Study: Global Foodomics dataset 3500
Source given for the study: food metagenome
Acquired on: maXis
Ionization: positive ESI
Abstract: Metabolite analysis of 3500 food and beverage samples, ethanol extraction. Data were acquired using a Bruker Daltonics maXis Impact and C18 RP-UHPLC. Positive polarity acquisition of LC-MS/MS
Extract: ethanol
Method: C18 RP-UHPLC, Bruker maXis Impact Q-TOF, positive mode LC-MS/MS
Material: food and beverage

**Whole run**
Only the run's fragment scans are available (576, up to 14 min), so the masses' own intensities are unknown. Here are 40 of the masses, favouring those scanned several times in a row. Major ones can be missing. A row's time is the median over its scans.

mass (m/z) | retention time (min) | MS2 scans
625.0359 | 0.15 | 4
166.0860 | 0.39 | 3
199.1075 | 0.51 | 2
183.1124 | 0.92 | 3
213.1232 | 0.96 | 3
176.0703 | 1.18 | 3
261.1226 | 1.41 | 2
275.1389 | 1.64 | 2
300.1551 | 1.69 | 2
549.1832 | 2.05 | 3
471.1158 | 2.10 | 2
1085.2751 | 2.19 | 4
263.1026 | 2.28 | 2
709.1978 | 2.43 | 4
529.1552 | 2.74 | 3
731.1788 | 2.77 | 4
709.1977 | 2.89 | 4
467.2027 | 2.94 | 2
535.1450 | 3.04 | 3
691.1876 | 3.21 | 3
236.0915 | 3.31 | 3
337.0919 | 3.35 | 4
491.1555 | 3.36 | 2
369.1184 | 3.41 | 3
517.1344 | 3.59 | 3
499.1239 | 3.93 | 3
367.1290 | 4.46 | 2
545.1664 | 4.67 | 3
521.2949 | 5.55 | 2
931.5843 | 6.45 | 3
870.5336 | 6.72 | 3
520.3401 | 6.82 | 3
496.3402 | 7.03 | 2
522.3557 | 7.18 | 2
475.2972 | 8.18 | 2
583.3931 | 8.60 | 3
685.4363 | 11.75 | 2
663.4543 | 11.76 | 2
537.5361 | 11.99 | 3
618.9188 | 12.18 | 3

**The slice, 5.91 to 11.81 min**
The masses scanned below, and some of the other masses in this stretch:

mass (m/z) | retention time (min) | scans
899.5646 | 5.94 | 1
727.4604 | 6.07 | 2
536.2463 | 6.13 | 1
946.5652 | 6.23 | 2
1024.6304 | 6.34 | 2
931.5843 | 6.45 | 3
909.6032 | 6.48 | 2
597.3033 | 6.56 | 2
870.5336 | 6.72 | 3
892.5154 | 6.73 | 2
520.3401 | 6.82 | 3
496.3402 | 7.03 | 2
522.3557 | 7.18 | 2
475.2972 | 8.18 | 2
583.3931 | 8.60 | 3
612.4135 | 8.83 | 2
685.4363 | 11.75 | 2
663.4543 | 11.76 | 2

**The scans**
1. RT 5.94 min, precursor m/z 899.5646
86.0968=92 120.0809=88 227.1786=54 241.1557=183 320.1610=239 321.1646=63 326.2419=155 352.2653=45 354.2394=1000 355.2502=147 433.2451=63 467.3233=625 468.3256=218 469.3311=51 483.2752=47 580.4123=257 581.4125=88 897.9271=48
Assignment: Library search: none. Formula: undetermined. Low-mass fragments fit 120.0809 C8H10N+, 86.0968 C5H12N+.

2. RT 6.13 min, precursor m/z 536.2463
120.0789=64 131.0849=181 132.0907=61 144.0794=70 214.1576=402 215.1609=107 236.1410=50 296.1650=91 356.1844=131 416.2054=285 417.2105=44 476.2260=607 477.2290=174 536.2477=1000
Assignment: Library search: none. Formula: undetermined. Precursor loses C2H4O2 to 476.2260, C6H12O6 to 356.1844. Low-mass fragments fit 131.0849 C10H11+.

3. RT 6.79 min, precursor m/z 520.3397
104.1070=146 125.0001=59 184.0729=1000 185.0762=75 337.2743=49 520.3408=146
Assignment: Fragments: 337.2743 C21H37O3+, 184.0729 C5H15NO4P+, 125.0001 C2H6O4P+, 104.1070 C5H14NO+. lysophosphatidylcholine; LPC 18:2; C26H50NO7P; [M+H]+.

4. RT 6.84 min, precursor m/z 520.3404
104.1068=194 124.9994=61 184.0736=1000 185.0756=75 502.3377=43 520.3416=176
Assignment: Peaks explained: 184.0736 C5H15NO4P+, 124.9994 C2H6O4P+, 104.1068 C5H14NO+. Lipid: LPC 18:2 (C26H50NO7P, [M+H]+). Double-bond position and branching are not determined.

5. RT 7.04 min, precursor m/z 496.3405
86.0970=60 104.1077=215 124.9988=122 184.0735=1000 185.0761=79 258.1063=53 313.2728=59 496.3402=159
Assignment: Assigned ions: 184.0735 C5H15NO4P+, 124.9988 C2H6O4P+, 104.1077 C5H14NO+. Level 3: LPC 16:0 | C24H50NO7P | [M+H]+.

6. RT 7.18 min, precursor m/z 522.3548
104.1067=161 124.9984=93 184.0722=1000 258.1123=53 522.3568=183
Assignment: Fragment formulas: 184.0722 C5H15NO4P+, 104.1067 C5H14NO+. The ion is C26H53NO7P+. Confidence 1.00. Likely class: Glycerophospholipids.

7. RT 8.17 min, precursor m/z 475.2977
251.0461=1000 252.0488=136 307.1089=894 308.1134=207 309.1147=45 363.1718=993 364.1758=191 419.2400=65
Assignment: Assigned product ions: 363.1718 C20H28O4P+, 307.1089 C16H20O4P+, 251.0461 C12H12O4P+. Ion C28H44O4P+, likely [M+H]+ of C28H43O4P; structure open. Confidence 0.90. Likely class: Organic phosphoric acids and derivatives.

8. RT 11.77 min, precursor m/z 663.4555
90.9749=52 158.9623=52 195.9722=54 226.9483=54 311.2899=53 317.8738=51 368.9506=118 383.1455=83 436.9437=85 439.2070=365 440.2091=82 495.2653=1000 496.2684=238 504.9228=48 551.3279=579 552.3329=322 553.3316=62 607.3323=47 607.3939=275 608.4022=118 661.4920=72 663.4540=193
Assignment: Peaks explained: 551.3279 C34H48O4P+, 495.2653 C30H40O4P+. Level 2: Tris(2,4-di-tert-butylphenyl)phosphate | C42H63O4P | [M+H]+ | C(C)(C)(C)c1ccc(OP(=O)(Oc2ccc(C(C)(C)C)cc2C(C)(C)C)Oc2ccc(C(C)(C)C)cc2C(C)(C)C)c(C(C)(C)C)c1. Compound class: Organic acids and derivatives / Organic phosphoric acids and derivatives.

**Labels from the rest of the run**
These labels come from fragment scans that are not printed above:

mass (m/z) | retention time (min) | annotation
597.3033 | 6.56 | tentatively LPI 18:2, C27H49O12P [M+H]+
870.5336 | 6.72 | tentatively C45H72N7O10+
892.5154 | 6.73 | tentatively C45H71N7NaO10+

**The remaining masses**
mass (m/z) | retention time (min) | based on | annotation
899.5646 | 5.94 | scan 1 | unlabelled
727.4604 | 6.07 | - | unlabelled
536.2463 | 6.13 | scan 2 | unlabelled
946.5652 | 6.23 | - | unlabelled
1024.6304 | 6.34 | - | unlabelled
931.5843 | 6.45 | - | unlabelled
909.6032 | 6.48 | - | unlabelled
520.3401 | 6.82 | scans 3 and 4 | LPC 18:2, C26H50NO7P [M+H]+
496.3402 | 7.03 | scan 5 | LPC 16:0, C24H50NO7P [M+H]+
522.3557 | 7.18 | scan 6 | C26H53NO7P+
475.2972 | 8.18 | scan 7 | probably C28H43O4P [M+H]+
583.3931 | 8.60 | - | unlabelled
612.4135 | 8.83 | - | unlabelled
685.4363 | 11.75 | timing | probably [M+Na]+ of the molecule that gives 663.4543 (putatively Tris(2,4-di-tert-butylphenyl)phosphate), usually a lab contaminant
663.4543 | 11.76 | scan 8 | putatively Tris(2,4-di-tert-butylphenyl)phosphate, C42H63O4P [M+H]+, usually a lab contaminant

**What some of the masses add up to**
- At 11.76 min, 2 masses probably come from one molecule, putatively Tris(2,4-di-tert-butylphenyl)phosphate (C42H63O4P), usually a lab contaminant: 663.4543 [M+H]+ and 685.4363 [M+Na]+.